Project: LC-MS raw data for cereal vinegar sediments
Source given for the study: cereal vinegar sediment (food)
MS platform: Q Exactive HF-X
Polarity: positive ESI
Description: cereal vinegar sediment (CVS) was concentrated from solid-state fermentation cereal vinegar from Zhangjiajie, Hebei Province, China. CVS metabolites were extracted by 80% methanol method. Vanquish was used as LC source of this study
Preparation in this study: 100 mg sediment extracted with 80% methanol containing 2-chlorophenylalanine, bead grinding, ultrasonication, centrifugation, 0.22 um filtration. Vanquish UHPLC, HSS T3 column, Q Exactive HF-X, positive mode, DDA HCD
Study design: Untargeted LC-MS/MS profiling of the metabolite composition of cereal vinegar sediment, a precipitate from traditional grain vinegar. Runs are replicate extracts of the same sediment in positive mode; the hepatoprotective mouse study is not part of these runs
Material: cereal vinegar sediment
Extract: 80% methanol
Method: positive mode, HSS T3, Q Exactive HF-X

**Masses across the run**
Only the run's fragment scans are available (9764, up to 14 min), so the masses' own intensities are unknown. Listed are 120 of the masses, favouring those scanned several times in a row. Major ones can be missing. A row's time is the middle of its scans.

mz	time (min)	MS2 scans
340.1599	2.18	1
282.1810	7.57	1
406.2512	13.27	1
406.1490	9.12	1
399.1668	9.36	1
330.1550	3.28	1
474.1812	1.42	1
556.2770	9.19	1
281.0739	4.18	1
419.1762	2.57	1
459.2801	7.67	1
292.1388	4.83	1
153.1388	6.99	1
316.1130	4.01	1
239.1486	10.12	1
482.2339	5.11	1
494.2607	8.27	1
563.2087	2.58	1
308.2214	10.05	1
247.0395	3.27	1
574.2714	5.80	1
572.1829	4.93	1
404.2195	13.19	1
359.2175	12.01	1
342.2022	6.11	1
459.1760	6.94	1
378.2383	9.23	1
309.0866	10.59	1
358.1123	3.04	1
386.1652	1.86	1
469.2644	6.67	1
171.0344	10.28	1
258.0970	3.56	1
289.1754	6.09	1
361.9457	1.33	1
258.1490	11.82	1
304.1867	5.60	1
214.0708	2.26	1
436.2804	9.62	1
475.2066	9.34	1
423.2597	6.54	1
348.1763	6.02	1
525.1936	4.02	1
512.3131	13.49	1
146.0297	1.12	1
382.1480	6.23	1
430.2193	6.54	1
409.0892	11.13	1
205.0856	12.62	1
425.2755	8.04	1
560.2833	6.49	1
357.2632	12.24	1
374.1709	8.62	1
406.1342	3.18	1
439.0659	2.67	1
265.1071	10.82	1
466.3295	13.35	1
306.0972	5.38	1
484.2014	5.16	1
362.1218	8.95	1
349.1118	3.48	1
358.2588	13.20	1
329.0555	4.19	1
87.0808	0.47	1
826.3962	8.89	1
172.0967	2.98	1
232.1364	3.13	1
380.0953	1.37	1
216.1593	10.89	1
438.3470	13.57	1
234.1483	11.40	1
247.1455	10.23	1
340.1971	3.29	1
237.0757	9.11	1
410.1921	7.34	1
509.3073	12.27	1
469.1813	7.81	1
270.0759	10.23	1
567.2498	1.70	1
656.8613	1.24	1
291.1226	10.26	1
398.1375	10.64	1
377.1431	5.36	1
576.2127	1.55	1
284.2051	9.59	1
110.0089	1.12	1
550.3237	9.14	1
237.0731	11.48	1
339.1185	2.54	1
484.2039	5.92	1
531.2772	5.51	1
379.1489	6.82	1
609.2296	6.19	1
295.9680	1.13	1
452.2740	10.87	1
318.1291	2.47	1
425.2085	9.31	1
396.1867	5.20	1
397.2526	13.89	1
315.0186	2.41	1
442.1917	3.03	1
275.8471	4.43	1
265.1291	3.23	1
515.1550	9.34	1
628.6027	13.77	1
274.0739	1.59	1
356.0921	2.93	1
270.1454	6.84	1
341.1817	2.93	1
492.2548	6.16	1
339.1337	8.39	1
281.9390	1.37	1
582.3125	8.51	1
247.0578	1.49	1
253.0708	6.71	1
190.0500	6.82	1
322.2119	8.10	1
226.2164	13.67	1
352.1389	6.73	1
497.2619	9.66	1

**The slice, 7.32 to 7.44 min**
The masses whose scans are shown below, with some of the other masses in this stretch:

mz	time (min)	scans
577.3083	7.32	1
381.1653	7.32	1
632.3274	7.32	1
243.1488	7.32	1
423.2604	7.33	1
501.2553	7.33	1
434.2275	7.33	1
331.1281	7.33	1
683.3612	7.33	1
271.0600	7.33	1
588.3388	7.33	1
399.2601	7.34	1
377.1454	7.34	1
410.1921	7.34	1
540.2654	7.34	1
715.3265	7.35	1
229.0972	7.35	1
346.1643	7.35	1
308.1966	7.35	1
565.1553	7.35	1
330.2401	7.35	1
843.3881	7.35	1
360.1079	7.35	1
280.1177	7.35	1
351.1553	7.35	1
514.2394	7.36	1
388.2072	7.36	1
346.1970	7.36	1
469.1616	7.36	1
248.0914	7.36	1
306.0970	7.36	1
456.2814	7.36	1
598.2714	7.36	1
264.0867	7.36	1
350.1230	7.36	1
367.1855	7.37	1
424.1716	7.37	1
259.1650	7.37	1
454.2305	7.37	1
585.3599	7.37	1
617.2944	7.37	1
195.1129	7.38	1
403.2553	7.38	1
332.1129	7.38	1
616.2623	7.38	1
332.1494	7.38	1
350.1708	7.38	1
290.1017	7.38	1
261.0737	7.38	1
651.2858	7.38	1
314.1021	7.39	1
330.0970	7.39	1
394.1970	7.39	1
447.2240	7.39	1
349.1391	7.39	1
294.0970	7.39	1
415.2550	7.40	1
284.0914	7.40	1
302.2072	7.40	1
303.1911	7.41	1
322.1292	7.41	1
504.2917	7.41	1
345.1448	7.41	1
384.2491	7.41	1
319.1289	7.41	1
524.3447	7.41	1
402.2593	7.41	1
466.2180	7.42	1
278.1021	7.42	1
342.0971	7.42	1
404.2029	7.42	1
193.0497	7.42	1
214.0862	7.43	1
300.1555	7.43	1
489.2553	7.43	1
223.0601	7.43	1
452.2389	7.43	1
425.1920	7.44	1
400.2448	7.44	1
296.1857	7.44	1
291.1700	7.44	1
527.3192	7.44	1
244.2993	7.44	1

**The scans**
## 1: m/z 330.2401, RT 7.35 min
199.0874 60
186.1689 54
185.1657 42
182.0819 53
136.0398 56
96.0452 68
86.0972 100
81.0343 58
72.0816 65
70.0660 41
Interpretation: Tentative composition C16H32N3O4+. A better scan would help confirm this. Confidence 0.52.
Fragment ions:
m/z 185.1657 C10H21N2O+
m/z 136.0398 C7H6NO2+
m/z 96.0452 C5H6NO+
m/z 86.0972 C5H12N+
m/z 81.0343 C5H5O+
m/z 72.0816 C4H10N+
m/z 70.0660 C4H8N+

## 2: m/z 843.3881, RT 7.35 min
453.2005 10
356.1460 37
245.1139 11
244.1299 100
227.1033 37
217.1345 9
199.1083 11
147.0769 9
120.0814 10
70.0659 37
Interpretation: Ion C39H55N8O13+, likely [M+H]+ of C39H54N8O13; structure open. Confidence 0.99.
Fragment ions:
m/z 245.1139 C10H17N2O5+
m/z 244.1299 C10H18N3O4+
m/z 227.1033 C10H15N2O4+
m/z 217.1345 C13H17N2O+
m/z 199.1083 C9H15N2O3+
m/z 147.0769 C5H11N2O3+
m/z 120.0814 C8H10N+
m/z 70.0659 C4H8N+

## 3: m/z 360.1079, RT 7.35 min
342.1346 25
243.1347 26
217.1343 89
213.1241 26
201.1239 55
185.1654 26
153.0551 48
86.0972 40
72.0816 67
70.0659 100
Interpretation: By mass alone: 153.0551 C8H9O3+, 86.0972 C5H12N+, 72.0816 C4H10N+, 70.0659 C4H8N+.

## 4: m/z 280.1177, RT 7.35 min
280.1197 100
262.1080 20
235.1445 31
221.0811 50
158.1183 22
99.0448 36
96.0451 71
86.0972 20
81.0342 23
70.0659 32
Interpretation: Ion C14H18NO5+, likely [M+H]+ of C14H17NO5; structure open. Confidence 0.86.
Fragment ions:
m/z 280.1197 precursor
m/z 262.1080 C14H16NO4+ loss of H2O
m/z 221.0811 C12H13O4+ loss of C2H5NO
m/z 99.0448 C5H7O2+
m/z 96.0451 C5H6NO+
m/z 86.0972 C5H12N+
m/z 81.0342 C5H5O+
m/z 70.0659 C4H8N+

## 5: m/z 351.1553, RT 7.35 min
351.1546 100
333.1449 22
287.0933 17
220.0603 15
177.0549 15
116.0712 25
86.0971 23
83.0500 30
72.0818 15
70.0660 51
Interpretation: Tentative composition C17H23N2O6+. Confidence 0.82.
Fragment ions:
m/z 351.1546 precursor
m/z 333.1449 C17H21N2O5+ loss of H2O
m/z 287.0933 C16H15O5+
m/z 177.0549 C10H9O3+
m/z 116.0712 C5H10NO2+
m/z 86.0971 C5H12N+
m/z 83.0500 C5H7O+
m/z 72.0818 C4H10N+
m/z 70.0660 C4H8N+

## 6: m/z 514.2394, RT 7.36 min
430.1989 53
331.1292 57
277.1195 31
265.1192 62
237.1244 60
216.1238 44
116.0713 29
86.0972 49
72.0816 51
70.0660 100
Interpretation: By mass alone: 116.0713 C5H10NO2+, 86.0972 C5H12N+, 72.0816 C4H10N+, 70.0660 C4H8N+.

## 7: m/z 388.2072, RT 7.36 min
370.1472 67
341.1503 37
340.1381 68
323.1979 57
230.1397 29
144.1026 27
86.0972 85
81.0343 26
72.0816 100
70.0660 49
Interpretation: Ion C17H30N3O7+, likely [M+H]+ of C17H29N3O7; structure open. Confidence 0.72.
Fragment ions:
m/z 230.1397 C11H20NO4+
m/z 144.1026 C7H14NO2+
m/z 86.0972 C5H12N+
m/z 81.0343 C5H5O+
m/z 72.0816 C4H10N+
m/z 70.0660 C4H8N+

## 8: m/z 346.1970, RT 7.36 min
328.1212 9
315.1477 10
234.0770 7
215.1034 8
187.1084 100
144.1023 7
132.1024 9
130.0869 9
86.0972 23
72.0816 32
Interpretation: Ion C15H28N3O6+, likely [M+H]+ of C15H27N3O6; structure open. Confidence 0.95.
Fragment ions:
m/z 215.1034 C9H15N2O4+
m/z 187.1084 C8H15N2O3+
m/z 144.1023 C7H14NO2+
m/z 132.1024 C6H14NO2+
m/z 130.0869 C6H12NO2+
m/z 86.0972 C5H12N+
m/z 72.0816 C4H10N+

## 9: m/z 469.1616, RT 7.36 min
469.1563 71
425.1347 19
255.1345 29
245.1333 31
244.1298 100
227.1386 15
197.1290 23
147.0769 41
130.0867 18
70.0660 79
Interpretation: By mass alone: 147.0769 C5H11N2O3+, 130.0867 C6H12NO2+, 70.0660 C4H8N+. Ranked ion formulas (unconfirmed): C25H21N6O4+ 0.31.

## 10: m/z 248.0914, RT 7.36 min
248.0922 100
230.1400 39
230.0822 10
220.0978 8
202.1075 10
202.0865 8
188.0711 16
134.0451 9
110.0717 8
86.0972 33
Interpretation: Tentative composition C13H14NO4+.

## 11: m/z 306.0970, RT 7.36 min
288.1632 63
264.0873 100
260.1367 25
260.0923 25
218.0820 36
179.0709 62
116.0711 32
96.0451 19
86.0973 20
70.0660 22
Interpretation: The ion is C15H16NO6+. Confidence 0.99.
Fragment ions:
m/z 264.0873 C13H14NO5+ loss of C2H2O
m/z 260.0923 C14H14NO4+ loss of CH2O2
m/z 218.0820 C12H12NO3+ loss of C3H4O3
m/z 179.0709 C10H11O3+
m/z 116.0711 C5H10NO2+
m/z 96.0451 C5H6NO+
m/z 70.0660 C4H8N+

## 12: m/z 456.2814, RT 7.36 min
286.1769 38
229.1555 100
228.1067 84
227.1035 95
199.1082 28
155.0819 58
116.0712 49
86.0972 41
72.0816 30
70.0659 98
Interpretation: Ion C21H38N5O6+, likely [M+H]+ of C21H37N5O6; structure open. Confidence 0.84.
Fragment ions:
m/z 286.1769 C13H24N3O4+
m/z 229.1555 C11H21N2O3+
m/z 227.1035 C10H15N2O4+
m/z 199.1082 C9H15N2O3+
m/z 155.0819 C7H11N2O2+
m/z 116.0712 C5H10NO2+
m/z 86.0972 C5H12N+
m/z 72.0816 C4H10N+
m/z 70.0659 C4H8N+

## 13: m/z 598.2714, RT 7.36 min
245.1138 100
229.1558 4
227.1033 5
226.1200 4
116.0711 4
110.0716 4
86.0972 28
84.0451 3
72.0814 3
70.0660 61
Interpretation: The ion is C26H40N5O11+. Confidence 0.99. Likely class: Polypeptides.
Fragment ions:
m/z 245.1138 C10H17N2O5+
m/z 227.1033 C10H15N2O4+
m/z 116.0711 C5H10NO2+
m/z 86.0972 C5H12N+
m/z 70.0660 C4H8N+

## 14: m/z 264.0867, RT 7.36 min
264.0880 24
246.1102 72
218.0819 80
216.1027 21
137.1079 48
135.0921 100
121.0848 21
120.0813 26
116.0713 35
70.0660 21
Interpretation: Tentative composition C13H14NO5+. A better scan would help confirm this.

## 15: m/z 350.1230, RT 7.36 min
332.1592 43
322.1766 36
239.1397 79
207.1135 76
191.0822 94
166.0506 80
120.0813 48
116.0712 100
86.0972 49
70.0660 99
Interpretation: Tentative composition C17H20NO7+. Confidence 0.82.
Fragment ions:
m/z 166.0506 C8H8NO3+
m/z 120.0813 C8H10N+
m/z 116.0712 C5H10NO2+
m/z 86.0972 C5H12N+
m/z 70.0660 C4H8N+

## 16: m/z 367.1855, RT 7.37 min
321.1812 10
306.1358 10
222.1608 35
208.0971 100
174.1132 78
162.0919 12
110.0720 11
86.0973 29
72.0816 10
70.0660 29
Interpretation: Tentative composition C18H27N2O6+. This ion alone may not settle the call. Confidence 0.60.
Fragment ions:
m/z 306.1358 C16H20NO5+ loss of C2H7NO
m/z 208.0971 C11H14NO3+
m/z 174.1132 C8H16NO3+
m/z 162.0919 C10H12NO+
m/z 86.0973 C5H12N+
m/z 72.0816 C4H10N+
m/z 70.0660 C4H8N+

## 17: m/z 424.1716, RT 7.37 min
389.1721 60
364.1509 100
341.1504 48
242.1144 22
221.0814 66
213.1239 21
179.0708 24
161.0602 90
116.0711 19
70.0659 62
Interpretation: By mass alone: 116.0711 C5H10NO2+, 70.0659 C4H8N+. Ranked ion formulas (unconfirmed): C19H26N3O8+ 0.30.

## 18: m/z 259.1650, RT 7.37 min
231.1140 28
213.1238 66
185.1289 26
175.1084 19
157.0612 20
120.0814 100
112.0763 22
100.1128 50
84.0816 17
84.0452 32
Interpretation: The ion is C12H23N2O4+. Confidence 0.97.
Fragment ions:
m/z 213.1238 C10H17N2O3+ loss of C2H6O
m/z 185.1289 C9H17N2O2+ loss of C3H6O2
m/z 175.1084 C7H15N2O3+ loss of C5H8O
m/z 157.0612 C6H9N2O3+
m/z 120.0814 C8H10N+
m/z 112.0763 C6H10NO+
m/z 100.1128 C6H14N+
m/z 84.0816 C5H10N+
m/z 84.0452 C4H6NO+

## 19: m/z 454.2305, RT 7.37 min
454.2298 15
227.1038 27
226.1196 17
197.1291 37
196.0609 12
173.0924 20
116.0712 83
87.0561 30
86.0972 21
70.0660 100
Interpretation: By mass alone: 173.0924 C7H13N2O3+, 116.0712 C5H10NO2+, 87.0561 C3H7N2O+, 86.0972 C5H12N+, 70.0660 C4H8N+.

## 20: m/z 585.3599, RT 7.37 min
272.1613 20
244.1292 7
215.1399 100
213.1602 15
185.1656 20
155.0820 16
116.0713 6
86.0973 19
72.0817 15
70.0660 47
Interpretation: Ion C27H49N6O8+, likely [M+H]+ of C27H48N6O8; structure open. Confidence 0.99. Likely class: Polypeptides.
Fragment ions:
m/z 272.1613 C12H22N3O4+
m/z 215.1399 C10H19N2O3+
m/z 213.1602 C11H21N2O2+
m/z 185.1656 C10H21N2O+
m/z 155.0820 C7H11N2O2+
m/z 116.0713 C5H10NO2+
m/z 86.0973 C5H12N+
m/z 72.0817 C4H10N+
m/z 70.0660 C4H8N+

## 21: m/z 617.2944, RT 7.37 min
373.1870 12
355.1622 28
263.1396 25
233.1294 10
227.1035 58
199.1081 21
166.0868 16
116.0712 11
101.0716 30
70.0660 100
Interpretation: Tentative composition C29H41N6O9+. This ion alone may not settle the call. Confidence 0.59.
Fragment ions:
m/z 373.1870 C18H29O8+
m/z 355.1622 C15H23N4O6+
m/z 263.1396 C14H19N2O3+
m/z 233.1294 C13H17N2O2+
m/z 227.1035 C10H15N2O4+
m/z 199.1081 C9H15N2O3+
m/z 166.0868 C9H12NO2+
m/z 116.0712 C5H10NO2+
m/z 101.0716 C4H9N2O+
m/z 70.0660 C4H8N+

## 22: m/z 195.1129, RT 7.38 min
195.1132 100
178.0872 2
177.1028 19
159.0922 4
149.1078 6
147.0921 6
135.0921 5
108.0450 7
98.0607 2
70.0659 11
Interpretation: The ion is C10H15N2O2+. Confidence 0.99.
Fragment ions:
m/z 195.1132 precursor
m/z 178.0872 C10H12NO2+ loss of NH3
m/z 177.1028 C10H13N2O+ loss of H2O
m/z 159.0922 C10H11N2+ loss of 2 H2O
m/z 149.1078 C9H13N2+ loss of CH2O2
m/z 147.0921 C9H11N2+ loss of CH4O2
m/z 135.0921 C8H11N2+ loss of C2H4O2
m/z 108.0450 C6H6NO+ loss of C4H9NO
m/z 98.0607 C5H8NO+ loss of C5H7NO
m/z 70.0659 C4H8N+

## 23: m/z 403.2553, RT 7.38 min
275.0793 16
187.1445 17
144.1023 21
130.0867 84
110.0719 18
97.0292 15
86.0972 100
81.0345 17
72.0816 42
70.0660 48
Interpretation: Tentative composition C18H35N4O6+. This ion alone may not settle the call. Confidence 0.68.
Fragment ions:
m/z 187.1445 C9H19N2O2+
m/z 144.1023 C7H14NO2+
m/z 130.0867 C6H12NO2+
m/z 110.0719 C5H8N3+
m/z 97.0292 C5H5O2+
m/z 86.0972 C5H12N+
m/z 81.0345 C5H5O+
m/z 72.0816 C4H10N+
m/z 70.0660 C4H8N+

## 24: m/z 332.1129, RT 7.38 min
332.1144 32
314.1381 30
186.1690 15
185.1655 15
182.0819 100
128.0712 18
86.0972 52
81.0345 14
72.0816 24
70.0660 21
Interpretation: Ion C17H18NO6+, likely [M+H]+ of C17H17NO6; structure open. Confidence 0.82.
Fragment ions:
m/z 332.1144 precursor
m/z 182.0819 C9H12NO3+
m/z 128.0712 C6H10NO2+
m/z 86.0972 C5H12N+
m/z 81.0345 C5H5O+
m/z 72.0816 C4H10N+
m/z 70.0660 C4H8N+

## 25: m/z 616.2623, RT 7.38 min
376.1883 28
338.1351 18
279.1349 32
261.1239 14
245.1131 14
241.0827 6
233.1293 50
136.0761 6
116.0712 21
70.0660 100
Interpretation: By mass alone: 136.0761 C8H10NO+, 116.0712 C5H10NO2+, 70.0660 C4H8N+.

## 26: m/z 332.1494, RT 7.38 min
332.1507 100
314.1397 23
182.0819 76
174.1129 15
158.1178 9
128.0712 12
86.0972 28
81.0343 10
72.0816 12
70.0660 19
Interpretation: Ion C18H22NO5+, likely [M+H]+ of C18H21NO5; structure open. Confidence 0.72.
Fragment ions:
m/z 332.1507 precursor
m/z 314.1397 C18H20NO4+ loss of H2O
m/z 182.0819 C9H12NO3+
m/z 174.1129 C8H16NO3+
m/z 158.1178 C8H16NO2+
m/z 128.0712 C6H10NO2+
m/z 86.0972 C5H12N+
m/z 81.0343 C5H5O+
m/z 72.0816 C4H10N+
m/z 70.0660 C4H8N+

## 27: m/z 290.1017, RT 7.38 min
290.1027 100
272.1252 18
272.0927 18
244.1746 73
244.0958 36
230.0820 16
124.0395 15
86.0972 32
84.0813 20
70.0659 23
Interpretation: Tentative composition C15H16NO5+. A better scan would help confirm this.

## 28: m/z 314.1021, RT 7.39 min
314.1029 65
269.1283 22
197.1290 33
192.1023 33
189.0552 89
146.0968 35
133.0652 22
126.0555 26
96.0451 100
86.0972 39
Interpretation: Tentative composition C17H16NO5+. Confidence 0.84.
Fragment ions:
m/z 314.1029 precursor
m/z 189.0552 C11H9O3+
m/z 146.0968 C10H12N+
m/z 133.0652 C9H9O+
m/z 126.0555 C6H8NO2+
m/z 96.0451 C5H6NO+

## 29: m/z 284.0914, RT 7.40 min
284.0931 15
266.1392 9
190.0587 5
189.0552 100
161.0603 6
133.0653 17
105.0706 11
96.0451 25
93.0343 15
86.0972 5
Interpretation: Tentative composition C16H14NO4+. Confidence 0.72.
Fragment ions:
m/z 284.0931 precursor
m/z 189.0552 C11H9O3+ loss of C5H5NO
m/z 161.0603 C10H9O2+
m/z 133.0653 C9H9O+
m/z 105.0706 C8H9+
m/z 96.0451 C5H6NO+
m/z 93.0343 C6H5O+

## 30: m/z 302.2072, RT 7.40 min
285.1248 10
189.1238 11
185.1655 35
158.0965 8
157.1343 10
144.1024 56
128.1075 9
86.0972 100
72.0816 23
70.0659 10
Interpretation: Ion C14H28N3O4+, likely [M+H]+ of C14H27N3O4; structure open. Confidence 1.00.
Fragment ions:
m/z 189.1238 C8H17N2O3+
m/z 185.1655 C10H21N2O+
m/z 158.0965 C11H12N+
m/z 157.1343 C8H17N2O+
m/z 144.1024 C7H14NO2+
m/z 128.1075 C7H14NO+
m/z 86.0972 C5H12N+
m/z 72.0816 C4H10N+
m/z 70.0659 C4H8N+

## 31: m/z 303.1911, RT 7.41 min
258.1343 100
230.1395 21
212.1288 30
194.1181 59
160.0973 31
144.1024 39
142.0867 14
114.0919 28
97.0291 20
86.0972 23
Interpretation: Tentative composition C14H27N2O5+. Confidence 0.82.
Fragment ions:
m/z 258.1343 C12H20NO5+ loss of C2H7N
m/z 230.1395 C11H20NO4+ loss of C3H7NO
m/z 212.1288 C11H18NO3+ loss of C3H9NO2
m/z 194.1181 C11H16NO2+
m/z 160.0973 C7H14NO3+
m/z 144.1024 C7H14NO2+
m/z 142.0867 C7H12NO2+
m/z 114.0919 C6H12NO+
m/z 97.0291 C5H5O2+
m/z 86.0972 C5H12N+

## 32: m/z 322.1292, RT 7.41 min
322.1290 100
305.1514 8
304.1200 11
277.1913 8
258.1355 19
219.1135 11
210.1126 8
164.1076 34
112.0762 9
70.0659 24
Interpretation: Losses from the precursor: H2O to 304.1200. Ranked ion formulas (unconfirmed): C16H20NO6+ 0.70. Top candidate: [M+H]+ of C16H19NO6. Under C16H20NO6+: peaks explained: 304.1200 C16H18NO5+, 210.1126 C11H16NO3+, 164.1076 C10H14NO+, 112.0762 C6H10NO+, 70.0659 C4H8N+.

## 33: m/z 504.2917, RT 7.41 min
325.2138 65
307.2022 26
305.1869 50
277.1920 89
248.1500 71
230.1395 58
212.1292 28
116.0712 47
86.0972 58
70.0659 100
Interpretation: Ion C23H42N3O9+, likely [M+H]+ of C23H41N3O9; structure open. Confidence 0.71.
Fragment ions:
m/z 325.2138 C17H29N2O4+
m/z 307.2022 C17H27N2O3+
m/z 277.1920 C16H25N2O2+
m/z 248.1500 C11H22NO5+
m/z 230.1395 C11H20NO4+
m/z 212.1292 C11H18NO3+
m/z 116.0712 C5H10NO2+
m/z 86.0972 C5H12N+
m/z 70.0659 C4H8N+

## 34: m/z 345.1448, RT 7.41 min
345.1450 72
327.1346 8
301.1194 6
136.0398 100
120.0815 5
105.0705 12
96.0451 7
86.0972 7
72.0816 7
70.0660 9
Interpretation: Ion C18H21N2O5+, likely [M+H]+ of C18H20N2O5; structure open. Confidence 0.76.
Fragment ions:
m/z 345.1450 precursor
m/z 327.1346 C18H19N2O4+ loss of H2O
m/z 301.1194 C16H17N2O4+ loss of C2H4O
m/z 136.0398 C7H6NO2+
m/z 120.0815 C8H10N+
m/z 105.0705 C8H9+
m/z 96.0451 C5H6NO+
m/z 86.0972 C5H12N+
m/z 72.0816 C4H10N+
m/z 70.0660 C4H8N+

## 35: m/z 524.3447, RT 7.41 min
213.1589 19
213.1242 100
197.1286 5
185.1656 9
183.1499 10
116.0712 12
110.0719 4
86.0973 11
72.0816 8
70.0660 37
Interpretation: The ion is C26H46N5O6+. Confidence 0.99. Likely class: Polypeptides.
Fragment ions:
m/z 213.1242 C10H17N2O3+
m/z 197.1286 C10H17N2O2+
m/z 185.1656 C10H21N2O+
m/z 183.1499 C10H19N2O+
m/z 116.0712 C5H10NO2+
m/z 110.0719 C5H8N3+
m/z 86.0973 C5H12N+
m/z 72.0816 C4H10N+
m/z 70.0660 C4H8N+

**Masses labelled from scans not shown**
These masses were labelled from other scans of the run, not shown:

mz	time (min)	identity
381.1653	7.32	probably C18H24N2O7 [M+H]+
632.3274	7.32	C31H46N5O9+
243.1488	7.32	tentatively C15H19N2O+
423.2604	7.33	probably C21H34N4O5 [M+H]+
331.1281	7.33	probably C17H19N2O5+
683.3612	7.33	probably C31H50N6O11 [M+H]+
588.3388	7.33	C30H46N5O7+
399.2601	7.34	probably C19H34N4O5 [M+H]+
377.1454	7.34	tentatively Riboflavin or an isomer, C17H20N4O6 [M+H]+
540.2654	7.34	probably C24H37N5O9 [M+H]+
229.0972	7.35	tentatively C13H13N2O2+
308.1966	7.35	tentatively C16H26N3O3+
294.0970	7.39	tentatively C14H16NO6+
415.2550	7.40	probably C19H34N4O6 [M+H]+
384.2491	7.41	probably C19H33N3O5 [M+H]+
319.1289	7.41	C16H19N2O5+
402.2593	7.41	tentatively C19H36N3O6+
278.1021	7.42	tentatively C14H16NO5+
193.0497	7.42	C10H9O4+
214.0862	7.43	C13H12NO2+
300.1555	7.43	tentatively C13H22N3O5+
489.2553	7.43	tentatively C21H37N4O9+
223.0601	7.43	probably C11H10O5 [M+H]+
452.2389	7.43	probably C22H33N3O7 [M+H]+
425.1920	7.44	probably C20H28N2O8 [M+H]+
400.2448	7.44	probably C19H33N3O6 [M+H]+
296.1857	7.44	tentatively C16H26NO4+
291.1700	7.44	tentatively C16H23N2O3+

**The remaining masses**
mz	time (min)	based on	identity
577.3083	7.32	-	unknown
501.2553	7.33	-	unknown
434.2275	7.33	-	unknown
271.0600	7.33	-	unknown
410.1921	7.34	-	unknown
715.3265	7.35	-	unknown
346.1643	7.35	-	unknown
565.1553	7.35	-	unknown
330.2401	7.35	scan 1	tentatively C16H32N3O4+
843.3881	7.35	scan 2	probably C39H54N8O13 [M+H]+
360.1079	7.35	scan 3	unknown
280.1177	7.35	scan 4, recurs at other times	probably C14H17NO5 [M+H]+ (perhaps background, or a peak's tail)
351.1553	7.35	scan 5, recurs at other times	tentatively C17H23N2O6+ (perhaps background, or a peak's tail)
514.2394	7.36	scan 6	unknown
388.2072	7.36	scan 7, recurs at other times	probably C17H29N3O7 [M+H]+ (perhaps background, or a peak's tail)
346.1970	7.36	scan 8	probably C15H27N3O6 [M+H]+
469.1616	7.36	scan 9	unknown
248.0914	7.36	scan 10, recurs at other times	tentatively C13H14NO4+ (perhaps background, or a peak's tail)
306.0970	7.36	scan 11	C15H16NO6+
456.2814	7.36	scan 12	probably C21H37N5O6 [M+H]+
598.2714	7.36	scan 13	C26H40N5O11+
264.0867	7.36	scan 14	tentatively C13H14NO5+
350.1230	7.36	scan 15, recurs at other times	tentatively C17H20NO7+ (perhaps background, or a peak's tail)
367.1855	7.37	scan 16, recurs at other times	tentatively C18H27N2O6+ (perhaps background, or a peak's tail)
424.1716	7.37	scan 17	unknown
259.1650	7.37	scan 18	C12H23N2O4+
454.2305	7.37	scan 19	unknown
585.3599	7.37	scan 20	probably C27H48N6O8 [M+H]+
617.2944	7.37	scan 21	tentatively C29H41N6O9+
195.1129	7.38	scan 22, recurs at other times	C10H15N2O2+ (perhaps background, or a peak's tail)
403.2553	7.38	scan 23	tentatively C18H35N4O6+
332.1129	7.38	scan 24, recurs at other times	probably C17H17NO6 [M+H]+ (perhaps background, or a peak's tail)
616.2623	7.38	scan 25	unknown
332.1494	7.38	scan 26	probably C18H21NO5 [M+H]+
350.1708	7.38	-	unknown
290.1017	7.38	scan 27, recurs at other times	tentatively C15H16NO5+ (perhaps background, or a peak's tail)
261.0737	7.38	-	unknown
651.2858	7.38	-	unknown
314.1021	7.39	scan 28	tentatively C17H16NO5+
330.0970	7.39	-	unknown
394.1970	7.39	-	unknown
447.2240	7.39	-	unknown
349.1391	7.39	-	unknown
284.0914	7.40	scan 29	tentatively C16H14NO4+
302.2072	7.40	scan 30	probably C14H27N3O4 [M+H]+
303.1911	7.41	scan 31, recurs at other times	tentatively C14H27N2O5+ (perhaps background, or a peak's tail)
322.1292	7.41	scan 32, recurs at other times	unknown (perhaps background, or a peak's tail)
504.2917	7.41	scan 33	probably C23H41N3O9 [M+H]+
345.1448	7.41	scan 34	probably C18H20N2O5 [M+H]+
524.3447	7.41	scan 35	C26H46N5O6+
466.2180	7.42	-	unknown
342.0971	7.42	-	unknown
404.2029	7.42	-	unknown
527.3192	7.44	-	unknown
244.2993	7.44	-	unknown